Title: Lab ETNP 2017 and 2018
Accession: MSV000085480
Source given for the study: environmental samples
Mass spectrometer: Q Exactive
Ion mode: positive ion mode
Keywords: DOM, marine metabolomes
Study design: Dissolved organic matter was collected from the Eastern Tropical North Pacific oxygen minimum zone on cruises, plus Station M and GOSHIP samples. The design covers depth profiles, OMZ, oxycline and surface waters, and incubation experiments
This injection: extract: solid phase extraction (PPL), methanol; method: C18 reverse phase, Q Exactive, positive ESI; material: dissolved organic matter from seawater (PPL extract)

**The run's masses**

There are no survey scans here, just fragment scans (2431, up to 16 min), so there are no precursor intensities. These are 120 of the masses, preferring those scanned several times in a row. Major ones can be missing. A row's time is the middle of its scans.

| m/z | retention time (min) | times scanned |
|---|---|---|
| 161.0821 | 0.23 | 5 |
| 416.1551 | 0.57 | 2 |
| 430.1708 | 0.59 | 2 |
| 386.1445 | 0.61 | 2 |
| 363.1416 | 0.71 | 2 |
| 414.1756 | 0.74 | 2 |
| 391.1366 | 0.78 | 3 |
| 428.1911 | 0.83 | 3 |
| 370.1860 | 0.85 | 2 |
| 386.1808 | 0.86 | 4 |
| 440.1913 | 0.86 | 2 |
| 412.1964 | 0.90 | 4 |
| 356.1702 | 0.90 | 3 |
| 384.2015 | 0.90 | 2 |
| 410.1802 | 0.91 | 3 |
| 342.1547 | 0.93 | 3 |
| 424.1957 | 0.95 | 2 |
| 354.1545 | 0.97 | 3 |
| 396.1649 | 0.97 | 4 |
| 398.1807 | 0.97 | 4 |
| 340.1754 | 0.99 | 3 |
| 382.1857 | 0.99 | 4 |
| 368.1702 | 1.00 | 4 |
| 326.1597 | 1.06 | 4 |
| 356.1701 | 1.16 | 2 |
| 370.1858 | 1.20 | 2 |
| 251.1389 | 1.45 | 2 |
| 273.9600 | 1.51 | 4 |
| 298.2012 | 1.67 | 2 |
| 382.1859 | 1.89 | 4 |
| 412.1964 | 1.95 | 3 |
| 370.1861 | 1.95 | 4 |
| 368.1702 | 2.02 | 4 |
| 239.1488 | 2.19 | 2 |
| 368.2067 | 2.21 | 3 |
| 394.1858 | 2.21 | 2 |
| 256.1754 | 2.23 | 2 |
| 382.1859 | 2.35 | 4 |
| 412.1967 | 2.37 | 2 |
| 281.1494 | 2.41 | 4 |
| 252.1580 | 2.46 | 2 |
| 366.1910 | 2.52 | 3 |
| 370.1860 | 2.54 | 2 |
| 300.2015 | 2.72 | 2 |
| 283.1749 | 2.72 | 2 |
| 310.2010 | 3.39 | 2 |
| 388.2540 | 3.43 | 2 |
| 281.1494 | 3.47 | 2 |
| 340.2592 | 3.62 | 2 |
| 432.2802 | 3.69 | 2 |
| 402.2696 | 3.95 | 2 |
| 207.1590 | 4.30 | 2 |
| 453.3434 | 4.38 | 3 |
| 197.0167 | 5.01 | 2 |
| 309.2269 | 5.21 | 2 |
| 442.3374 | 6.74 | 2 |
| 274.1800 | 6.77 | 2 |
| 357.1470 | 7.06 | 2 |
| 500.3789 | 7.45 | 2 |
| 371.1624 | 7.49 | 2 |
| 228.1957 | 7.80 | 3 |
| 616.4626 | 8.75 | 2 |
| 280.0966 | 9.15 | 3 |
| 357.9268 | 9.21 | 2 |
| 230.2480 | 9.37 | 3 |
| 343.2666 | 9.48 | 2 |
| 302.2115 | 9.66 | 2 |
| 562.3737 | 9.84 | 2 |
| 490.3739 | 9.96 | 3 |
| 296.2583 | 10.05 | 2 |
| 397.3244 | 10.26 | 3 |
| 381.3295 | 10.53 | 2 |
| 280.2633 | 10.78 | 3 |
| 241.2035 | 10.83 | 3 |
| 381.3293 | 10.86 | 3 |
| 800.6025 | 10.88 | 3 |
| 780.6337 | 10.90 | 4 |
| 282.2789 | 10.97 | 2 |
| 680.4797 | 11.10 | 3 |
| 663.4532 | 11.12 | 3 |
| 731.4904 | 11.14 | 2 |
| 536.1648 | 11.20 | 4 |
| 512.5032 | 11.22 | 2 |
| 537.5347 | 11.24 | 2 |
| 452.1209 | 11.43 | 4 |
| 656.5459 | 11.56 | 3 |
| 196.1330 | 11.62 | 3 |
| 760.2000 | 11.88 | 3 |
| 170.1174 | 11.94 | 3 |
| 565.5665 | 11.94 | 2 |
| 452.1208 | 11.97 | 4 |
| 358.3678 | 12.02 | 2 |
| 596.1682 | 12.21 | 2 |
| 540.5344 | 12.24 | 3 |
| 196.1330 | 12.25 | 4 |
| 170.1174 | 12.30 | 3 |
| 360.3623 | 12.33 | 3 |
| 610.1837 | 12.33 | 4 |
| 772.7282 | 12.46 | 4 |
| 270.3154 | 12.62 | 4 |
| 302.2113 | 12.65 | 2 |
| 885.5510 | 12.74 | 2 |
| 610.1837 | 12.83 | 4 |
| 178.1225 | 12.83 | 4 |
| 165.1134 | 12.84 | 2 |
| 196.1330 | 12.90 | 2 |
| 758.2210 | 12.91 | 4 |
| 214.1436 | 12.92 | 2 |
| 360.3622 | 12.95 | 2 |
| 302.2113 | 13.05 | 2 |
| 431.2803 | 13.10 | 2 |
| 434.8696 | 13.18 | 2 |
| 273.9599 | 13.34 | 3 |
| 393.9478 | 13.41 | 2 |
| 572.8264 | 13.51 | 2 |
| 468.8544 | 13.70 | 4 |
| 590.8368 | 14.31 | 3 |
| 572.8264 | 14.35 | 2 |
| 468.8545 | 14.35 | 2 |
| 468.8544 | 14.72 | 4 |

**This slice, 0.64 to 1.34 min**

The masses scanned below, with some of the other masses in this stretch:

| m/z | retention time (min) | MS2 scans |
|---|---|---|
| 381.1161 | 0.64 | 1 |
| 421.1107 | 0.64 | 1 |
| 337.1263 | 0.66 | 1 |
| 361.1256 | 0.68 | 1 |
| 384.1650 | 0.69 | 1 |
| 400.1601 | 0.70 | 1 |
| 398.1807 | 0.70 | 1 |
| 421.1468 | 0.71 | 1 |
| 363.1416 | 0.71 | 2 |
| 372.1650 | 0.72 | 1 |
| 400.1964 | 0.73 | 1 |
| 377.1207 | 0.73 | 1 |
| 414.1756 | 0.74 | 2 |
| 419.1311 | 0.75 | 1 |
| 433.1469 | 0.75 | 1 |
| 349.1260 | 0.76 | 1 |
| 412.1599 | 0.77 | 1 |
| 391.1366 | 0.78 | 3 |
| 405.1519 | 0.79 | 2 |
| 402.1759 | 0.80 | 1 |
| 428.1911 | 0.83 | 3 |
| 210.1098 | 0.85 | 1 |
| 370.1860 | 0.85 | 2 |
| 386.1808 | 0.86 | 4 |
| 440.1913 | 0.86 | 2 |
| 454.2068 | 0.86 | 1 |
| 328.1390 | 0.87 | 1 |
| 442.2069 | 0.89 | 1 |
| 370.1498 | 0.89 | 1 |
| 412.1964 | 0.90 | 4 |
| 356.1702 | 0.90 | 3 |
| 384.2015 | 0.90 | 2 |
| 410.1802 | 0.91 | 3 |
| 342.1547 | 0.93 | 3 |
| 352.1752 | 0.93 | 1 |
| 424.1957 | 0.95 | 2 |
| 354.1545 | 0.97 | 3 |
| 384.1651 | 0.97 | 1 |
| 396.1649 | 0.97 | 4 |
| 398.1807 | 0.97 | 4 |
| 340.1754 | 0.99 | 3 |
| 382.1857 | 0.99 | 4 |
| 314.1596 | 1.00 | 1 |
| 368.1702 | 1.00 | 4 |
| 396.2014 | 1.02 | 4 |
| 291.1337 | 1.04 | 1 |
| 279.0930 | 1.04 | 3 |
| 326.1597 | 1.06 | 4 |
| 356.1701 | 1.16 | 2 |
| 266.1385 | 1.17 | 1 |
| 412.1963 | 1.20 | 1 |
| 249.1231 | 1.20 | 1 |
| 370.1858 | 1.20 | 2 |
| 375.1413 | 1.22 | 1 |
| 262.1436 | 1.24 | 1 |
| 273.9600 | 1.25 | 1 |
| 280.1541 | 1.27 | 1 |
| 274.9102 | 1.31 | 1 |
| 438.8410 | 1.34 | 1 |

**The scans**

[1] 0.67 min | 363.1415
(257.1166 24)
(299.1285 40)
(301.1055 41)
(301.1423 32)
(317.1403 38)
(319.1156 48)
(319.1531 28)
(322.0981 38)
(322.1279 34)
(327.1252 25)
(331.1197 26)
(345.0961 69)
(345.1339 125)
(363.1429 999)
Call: Reads as metal adduct ion.

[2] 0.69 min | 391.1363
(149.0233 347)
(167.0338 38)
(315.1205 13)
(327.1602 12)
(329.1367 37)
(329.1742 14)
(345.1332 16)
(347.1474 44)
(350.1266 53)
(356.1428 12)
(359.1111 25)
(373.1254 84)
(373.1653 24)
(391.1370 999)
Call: Likely formula C18H24O8 ([M+Na]+, ion C18H24NaO8+).
Assigned peaks: 149.0233 C8H5O3+; 167.0338 C8H7O4+; 329.1367 C17H22NaO5+ (CH2O3 lost); 347.1474 C17H24NaO6+ (CO2 lost); 359.1111 C17H20NaO7+ (CH4O lost); 373.1254 C18H22NaO7+ (H2O lost); 391.1370 C18H24NaO8+ (precursor)

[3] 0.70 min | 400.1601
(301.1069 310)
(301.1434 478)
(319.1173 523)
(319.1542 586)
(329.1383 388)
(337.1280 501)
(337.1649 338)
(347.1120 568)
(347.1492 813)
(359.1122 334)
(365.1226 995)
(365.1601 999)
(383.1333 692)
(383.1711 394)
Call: Likely formula C18H22O9 ([M+NH4]+, ion C18H26NO9+).
Assigned peaks: 301.1069 C17H17O5+; 319.1173 C17H19O6+; 337.1280 C17H21O7+ (CH5NO2 lost); 347.1120 C18H19O7+ (2 H2O + NH3 lost); 365.1226 C18H21O8+ (H2O + NH3 lost); 383.1333 C18H23O9+ (NH3 lost)

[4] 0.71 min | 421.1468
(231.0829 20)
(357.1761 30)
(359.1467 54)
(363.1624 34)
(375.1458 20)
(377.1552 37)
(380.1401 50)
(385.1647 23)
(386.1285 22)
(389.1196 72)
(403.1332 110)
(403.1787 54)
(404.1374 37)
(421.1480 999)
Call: Likely formula C19H26O9 ([M+Na]+, ion C19H26NaO9+).

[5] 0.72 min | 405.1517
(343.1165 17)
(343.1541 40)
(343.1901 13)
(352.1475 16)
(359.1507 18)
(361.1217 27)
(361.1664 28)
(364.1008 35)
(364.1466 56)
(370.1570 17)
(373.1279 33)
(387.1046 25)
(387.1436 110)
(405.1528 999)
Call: Best ion formula, uncertain: C19H26NaO8+.

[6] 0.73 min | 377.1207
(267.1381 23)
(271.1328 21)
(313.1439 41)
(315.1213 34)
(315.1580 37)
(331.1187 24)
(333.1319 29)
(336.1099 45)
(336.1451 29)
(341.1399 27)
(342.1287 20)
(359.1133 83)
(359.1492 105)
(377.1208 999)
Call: Composition C17H22NaO8+; not identified further. Another ion of the same compound would help confirm this.

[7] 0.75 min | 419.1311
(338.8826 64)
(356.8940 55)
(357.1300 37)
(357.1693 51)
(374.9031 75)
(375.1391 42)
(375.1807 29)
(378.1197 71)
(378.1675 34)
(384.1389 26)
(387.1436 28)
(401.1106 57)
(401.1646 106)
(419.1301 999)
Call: Best ion formula, uncertain: C19H24NaO9+.

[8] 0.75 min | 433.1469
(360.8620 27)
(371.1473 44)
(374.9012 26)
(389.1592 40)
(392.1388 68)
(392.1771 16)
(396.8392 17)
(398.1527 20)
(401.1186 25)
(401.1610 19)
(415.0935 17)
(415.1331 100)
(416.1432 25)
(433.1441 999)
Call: Not annotated.

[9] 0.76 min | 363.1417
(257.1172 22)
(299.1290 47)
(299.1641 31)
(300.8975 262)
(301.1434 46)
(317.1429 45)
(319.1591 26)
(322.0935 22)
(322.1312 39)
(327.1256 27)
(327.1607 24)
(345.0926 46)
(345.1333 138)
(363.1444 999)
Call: No annotation.

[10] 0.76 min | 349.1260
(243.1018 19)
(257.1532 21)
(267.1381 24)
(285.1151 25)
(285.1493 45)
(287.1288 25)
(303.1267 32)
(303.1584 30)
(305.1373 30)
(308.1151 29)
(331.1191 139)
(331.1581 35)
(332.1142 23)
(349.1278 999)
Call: Probably not a sample metabolite as such: calcium adduct ion, CaC16H25N2O2S+.

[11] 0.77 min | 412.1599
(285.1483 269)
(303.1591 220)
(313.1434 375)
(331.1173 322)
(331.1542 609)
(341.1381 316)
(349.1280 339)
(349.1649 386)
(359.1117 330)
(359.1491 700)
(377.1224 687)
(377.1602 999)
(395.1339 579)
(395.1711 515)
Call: Likely formula C19H22O9 ([M+NH4]+, ion C19H26NO9+).
Assigned peaks: 285.1483 C18H21O3+ (CH5NO6 lost); 303.1591 C18H23O4+ (CH3NO5 lost); 331.1173 C18H19O6+; 349.1280 C18H21O7+ (CH5NO2 lost); 359.1117 C19H19O7+ (2 H2O + NH3 lost); 377.1224 C19H21O8+ (H2O + NH3 lost); 395.1339 C19H23O9+ (NH3 lost)

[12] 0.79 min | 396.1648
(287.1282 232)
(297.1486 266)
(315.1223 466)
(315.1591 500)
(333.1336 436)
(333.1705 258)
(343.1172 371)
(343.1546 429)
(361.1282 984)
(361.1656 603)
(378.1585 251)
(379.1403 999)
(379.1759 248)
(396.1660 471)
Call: Likely formula C19H22O8 ([M+NH4]+, ion C19H26NO8+).
Assigned peaks: 287.1282 C17H19O4+ (C2H7NO4 lost); 315.1223 C18H19O5+; 333.1336 C18H21O6+ (CH5NO2 lost); 343.1172 C19H19O6+ (2 H2O + NH3 lost); 361.1282 C19H21O7+ (H2O + NH3 lost); 396.1660 C19H26NO8+ (precursor)

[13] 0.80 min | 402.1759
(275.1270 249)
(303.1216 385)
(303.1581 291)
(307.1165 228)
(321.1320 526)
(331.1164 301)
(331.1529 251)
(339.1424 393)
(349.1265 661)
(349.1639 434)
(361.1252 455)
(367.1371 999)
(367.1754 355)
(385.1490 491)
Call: Likely formula C18H24O9 ([M+NH4]+, ion C18H28NO9+).

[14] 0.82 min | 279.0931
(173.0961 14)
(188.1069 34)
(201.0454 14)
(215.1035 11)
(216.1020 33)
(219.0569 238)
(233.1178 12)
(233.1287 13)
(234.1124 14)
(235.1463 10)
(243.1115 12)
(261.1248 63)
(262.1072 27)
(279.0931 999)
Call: Best ion formula, uncertain: C18H16OP+.

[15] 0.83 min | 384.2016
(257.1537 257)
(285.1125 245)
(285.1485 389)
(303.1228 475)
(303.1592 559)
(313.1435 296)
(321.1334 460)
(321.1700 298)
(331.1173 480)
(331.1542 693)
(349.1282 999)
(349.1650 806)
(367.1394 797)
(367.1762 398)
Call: Likely formula C19H26O7 ([M+NH4]+, ion C19H30NO7+).
Assigned peaks: 257.1537 C17H21O2+; 285.1125 C17H17O4+; 285.1485 C18H21O3+; 303.1228 C17H19O5+; 303.1592 C18H23O4+; 313.1435 C19H21O4+; 321.1334 C17H21O6+; 321.1700 C18H25O5+ (CH5NO2 lost); 331.1542 C19H23O5+ (2 H2O + NH3 lost); 349.1650 C19H25O6+ (H2O + NH3 lost)

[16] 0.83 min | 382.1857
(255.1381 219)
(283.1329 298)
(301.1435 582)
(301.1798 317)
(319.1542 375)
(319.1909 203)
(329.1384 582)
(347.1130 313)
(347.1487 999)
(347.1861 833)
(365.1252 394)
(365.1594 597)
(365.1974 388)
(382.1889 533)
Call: Losses from the precursor: NH3 to 365.1594, H2O + NH3 to 347.1487.

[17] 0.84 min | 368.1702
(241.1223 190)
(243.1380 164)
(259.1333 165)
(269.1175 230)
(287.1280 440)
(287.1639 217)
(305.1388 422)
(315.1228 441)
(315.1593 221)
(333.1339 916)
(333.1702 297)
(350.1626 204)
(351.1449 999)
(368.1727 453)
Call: Likely formula C18H22O7 ([M+NH4]+, ion C18H26NO7+).
Assigned peaks: 241.1223 C16H17O2+; 243.1380 C16H19O2+ (C2H7NO5 lost); 259.1333 C16H19O3+ (C2H7NO4 lost); 269.1175 C17H17O3+; 287.1280 C17H19O4+; 305.1388 C17H21O5+ (CH5NO2 lost); 315.1228 C18H19O5+ (2 H2O + NH3 lost); 333.1339 C18H21O6+ (H2O + NH3 lost); 368.1727 C18H26NO7+ (precursor)

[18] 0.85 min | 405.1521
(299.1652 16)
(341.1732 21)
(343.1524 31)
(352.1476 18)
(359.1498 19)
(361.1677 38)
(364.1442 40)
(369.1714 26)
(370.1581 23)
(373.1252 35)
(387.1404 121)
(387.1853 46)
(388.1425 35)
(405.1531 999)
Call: Likely formula C19H26O8 ([M+Na]+, ion C19H26NaO8+).

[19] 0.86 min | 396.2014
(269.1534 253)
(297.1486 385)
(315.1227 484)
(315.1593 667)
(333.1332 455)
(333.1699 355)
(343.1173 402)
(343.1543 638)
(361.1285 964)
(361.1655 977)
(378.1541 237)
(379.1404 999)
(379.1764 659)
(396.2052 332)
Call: Likely formula C20H26O7 ([M+NH4]+, ion C20H30NO7+).
Assigned peaks: 269.1534 C18H21O2+; 297.1486 C19H21O3+; 315.1227 C18H19O5+; 315.1593 C19H23O4+; 333.1332 C18H21O6+; 333.1699 C19H25O5+ (CH5NO2 lost); 343.1543 C20H23O5+ (2 H2O + NH3 lost); 361.1655 C20H25O6+ (H2O + NH3 lost); 396.2052 C20H30NO7+ (precursor)

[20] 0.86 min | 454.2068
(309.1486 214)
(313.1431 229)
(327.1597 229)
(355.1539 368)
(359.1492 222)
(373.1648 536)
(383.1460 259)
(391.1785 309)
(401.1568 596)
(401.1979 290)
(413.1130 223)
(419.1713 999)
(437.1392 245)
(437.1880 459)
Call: Likely formula C22H28O9 ([M+NH4]+, ion C22H32NO9+).

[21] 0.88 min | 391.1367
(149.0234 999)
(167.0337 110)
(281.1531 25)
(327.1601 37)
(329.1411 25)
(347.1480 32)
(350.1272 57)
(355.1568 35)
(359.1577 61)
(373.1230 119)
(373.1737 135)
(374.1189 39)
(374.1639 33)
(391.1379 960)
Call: Likely formula C18H24O8 ([M+Na]+, ion C18H24NaO8+). A better scan would help confirm this.
Assigned peaks: 149.0234 C8H5O3+; 167.0337 C8H7O4+; 391.1379 C18H24NaO8+ (precursor)

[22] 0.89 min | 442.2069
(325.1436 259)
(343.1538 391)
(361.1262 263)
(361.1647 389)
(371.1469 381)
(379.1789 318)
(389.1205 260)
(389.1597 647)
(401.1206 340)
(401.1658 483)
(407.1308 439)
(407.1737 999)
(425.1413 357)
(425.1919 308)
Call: Composition C21H32NO9+; not identified further. A better scan would help confirm this.

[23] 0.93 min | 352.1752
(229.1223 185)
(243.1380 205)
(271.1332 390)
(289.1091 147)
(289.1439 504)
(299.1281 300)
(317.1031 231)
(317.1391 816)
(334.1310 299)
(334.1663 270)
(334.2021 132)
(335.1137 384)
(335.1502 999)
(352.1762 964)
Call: Likely formula C18H22O6 ([M+NH4]+, ion C18H26NO6+).

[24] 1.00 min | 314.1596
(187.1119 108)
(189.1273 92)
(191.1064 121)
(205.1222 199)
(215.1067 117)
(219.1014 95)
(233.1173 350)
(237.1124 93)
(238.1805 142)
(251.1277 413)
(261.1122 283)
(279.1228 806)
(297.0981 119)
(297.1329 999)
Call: Level 3: related to the [M+NH4]+ ion of Ambrosic acid, C=C(C(=O)O)C1CC2(C)C(=O)CCC23OC1CC3C, with +O2 (+31.9898 Da). Likely C15H20O6, observed as [M+NH4]+. The link is tentative.
Assigned peaks: 187.1119 C13H15O+; 191.1064 C12H15O2+ (C3H9NO4 lost); 205.1222 C13H17O2+ (C2H7NO4 lost); 215.1067 C14H15O2+; 219.1014 C13H15O3+; 233.1173 C14H17O3+; 251.1277 C14H19O4+ (CH5NO2 lost); 261.1122 C15H17O4+ (2 H2O + NH3 lost); 279.1228 C15H19O5+ (H2O + NH3 lost); 297.1329 C15H21O6+ (NH3 lost)

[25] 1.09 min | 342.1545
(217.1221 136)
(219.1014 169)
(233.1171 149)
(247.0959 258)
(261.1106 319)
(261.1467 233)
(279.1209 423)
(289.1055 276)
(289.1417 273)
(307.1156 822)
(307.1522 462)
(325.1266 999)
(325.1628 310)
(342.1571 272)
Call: Composition C16H24NO7+; not identified further. A better scan would help confirm this.

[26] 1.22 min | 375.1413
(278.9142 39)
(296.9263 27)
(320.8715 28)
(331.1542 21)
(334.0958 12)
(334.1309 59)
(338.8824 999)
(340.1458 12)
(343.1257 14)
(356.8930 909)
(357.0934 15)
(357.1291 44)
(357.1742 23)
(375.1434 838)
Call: Composition C18H24NaO7+; not identified further. Another ion of the same compound would help confirm this.

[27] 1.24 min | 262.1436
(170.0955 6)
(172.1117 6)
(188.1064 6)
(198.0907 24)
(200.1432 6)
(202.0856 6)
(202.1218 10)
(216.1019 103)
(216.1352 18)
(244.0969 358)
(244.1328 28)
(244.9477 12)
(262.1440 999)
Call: Likely formula C15H19NO3 ([M+H]+, ion C15H20NO3+).

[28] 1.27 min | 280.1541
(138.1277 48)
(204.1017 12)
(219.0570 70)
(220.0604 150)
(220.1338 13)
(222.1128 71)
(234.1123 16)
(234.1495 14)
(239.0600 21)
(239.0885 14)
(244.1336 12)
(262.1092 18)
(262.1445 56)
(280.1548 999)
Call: Best ion formula, uncertain: C15H22NO4+.

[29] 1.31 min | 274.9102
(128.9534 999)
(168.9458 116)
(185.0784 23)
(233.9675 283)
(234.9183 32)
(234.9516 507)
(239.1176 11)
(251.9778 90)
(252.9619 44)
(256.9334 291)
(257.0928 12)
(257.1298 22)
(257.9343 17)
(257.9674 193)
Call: Reads as inorganic or metal-containing ion.

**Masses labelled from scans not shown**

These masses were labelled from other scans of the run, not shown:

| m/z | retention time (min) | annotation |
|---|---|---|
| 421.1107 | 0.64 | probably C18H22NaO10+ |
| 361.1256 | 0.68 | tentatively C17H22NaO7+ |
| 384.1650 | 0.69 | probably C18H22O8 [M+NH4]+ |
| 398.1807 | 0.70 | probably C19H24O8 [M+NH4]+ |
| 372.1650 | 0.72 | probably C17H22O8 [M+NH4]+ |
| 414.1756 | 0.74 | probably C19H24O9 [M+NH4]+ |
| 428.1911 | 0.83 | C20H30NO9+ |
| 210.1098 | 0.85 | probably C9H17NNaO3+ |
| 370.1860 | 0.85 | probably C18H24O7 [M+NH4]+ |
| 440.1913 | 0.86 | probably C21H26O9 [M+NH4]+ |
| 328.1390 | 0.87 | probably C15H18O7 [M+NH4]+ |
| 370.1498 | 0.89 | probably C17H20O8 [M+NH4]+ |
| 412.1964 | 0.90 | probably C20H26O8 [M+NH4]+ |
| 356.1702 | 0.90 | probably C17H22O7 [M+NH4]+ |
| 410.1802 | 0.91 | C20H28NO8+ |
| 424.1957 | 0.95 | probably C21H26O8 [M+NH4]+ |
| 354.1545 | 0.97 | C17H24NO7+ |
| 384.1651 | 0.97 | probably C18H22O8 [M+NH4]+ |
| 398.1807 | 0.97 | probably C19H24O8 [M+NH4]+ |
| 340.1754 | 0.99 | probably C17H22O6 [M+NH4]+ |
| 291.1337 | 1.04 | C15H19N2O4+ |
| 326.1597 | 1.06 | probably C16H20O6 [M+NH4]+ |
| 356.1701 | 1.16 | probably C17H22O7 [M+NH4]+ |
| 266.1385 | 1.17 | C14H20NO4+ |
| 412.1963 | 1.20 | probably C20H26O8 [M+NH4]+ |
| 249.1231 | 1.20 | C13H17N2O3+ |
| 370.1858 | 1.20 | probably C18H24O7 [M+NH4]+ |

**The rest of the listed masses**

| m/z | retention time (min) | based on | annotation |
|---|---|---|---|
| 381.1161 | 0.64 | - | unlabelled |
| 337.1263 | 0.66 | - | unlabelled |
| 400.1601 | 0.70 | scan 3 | probably C18H22O9 [M+NH4]+ |
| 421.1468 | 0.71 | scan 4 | probably C19H26O9 [M+Na]+ |
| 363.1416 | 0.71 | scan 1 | probably a metal adduct ion |
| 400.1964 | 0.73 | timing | probably [M+NH4]+ of the molecule that gives 405.1519 (C19H26O8) |
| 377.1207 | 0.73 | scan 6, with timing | probably [M+Na]+ of the molecule that gives 372.1650 (C17H22O8) |
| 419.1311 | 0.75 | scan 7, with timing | probably [M+Na]+ of the molecule that gives 414.1756 (C19H24O9) |
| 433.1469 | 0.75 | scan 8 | unlabelled |
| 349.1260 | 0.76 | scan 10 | probably a calcium adduct ion |
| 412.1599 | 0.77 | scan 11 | probably C19H22O9 [M+NH4]+ |
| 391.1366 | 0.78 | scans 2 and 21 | probably C18H24O8 [M+Na]+ |
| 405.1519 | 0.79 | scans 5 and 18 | probably C19H26O8 [M+Na]+ |
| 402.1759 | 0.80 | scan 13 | probably C18H24O9 [M+NH4]+ |
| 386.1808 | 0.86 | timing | probably [M+NH4]+ of the molecule that gives 391.1366 (C18H24O8) |
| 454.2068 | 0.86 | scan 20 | probably C22H28O9 [M+NH4]+ |
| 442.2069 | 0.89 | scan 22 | probably C21H32NO9+ |
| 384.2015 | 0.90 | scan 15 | probably C19H26O7 [M+NH4]+ |
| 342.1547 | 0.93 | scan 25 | probably C16H24NO7+ |
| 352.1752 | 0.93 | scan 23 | probably C18H22O6 [M+NH4]+ |
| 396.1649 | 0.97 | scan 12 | probably C19H22O8 [M+NH4]+ |
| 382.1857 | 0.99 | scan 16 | unlabelled |
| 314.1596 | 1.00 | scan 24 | probably C15H20O6 [M+NH4]+ |
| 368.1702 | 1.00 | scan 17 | probably C18H22O7 [M+NH4]+ |
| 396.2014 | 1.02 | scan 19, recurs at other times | probably C20H26O7 [M+NH4]+ (perhaps background, or a peak's tail) |
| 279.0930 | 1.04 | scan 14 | tentatively C18H16OP+ |
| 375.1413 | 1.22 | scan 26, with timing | probably [M+Na]+ of the molecule that gives 370.1858 (C18H24O7) |
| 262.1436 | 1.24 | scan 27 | probably C15H19NO3 [M+H]+ |
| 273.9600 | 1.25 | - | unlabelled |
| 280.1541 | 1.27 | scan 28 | tentatively C15H22NO4+ |
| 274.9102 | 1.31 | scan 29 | probably an inorganic or metal-containing ion |
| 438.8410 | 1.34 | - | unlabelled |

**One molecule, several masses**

- At 0.72 min, 2 masses probably come from one molecule, C17H22O8: 372.1650 [M+NH4]+ and 377.1207 [M+Na]+.
- At 0.74 min, 2 masses probably come from one molecule, C19H24O9: 414.1756 [M+NH4]+ and 419.1311 [M+Na]+.
- At 0.78 min, 2 masses probably come from one molecule, C18H24O8: 391.1366 [M+Na]+ and 386.1808 [M+NH4]+.
- At 0.79 min, 2 masses probably come from one molecule, C19H26O8: 405.1519 [M+Na]+ and 400.1964 [M+NH4]+.
- At 1.20 min, 2 masses probably come from one molecule, C18H24O7: 370.1858 [M+NH4]+ and 375.1413 [M+Na]+.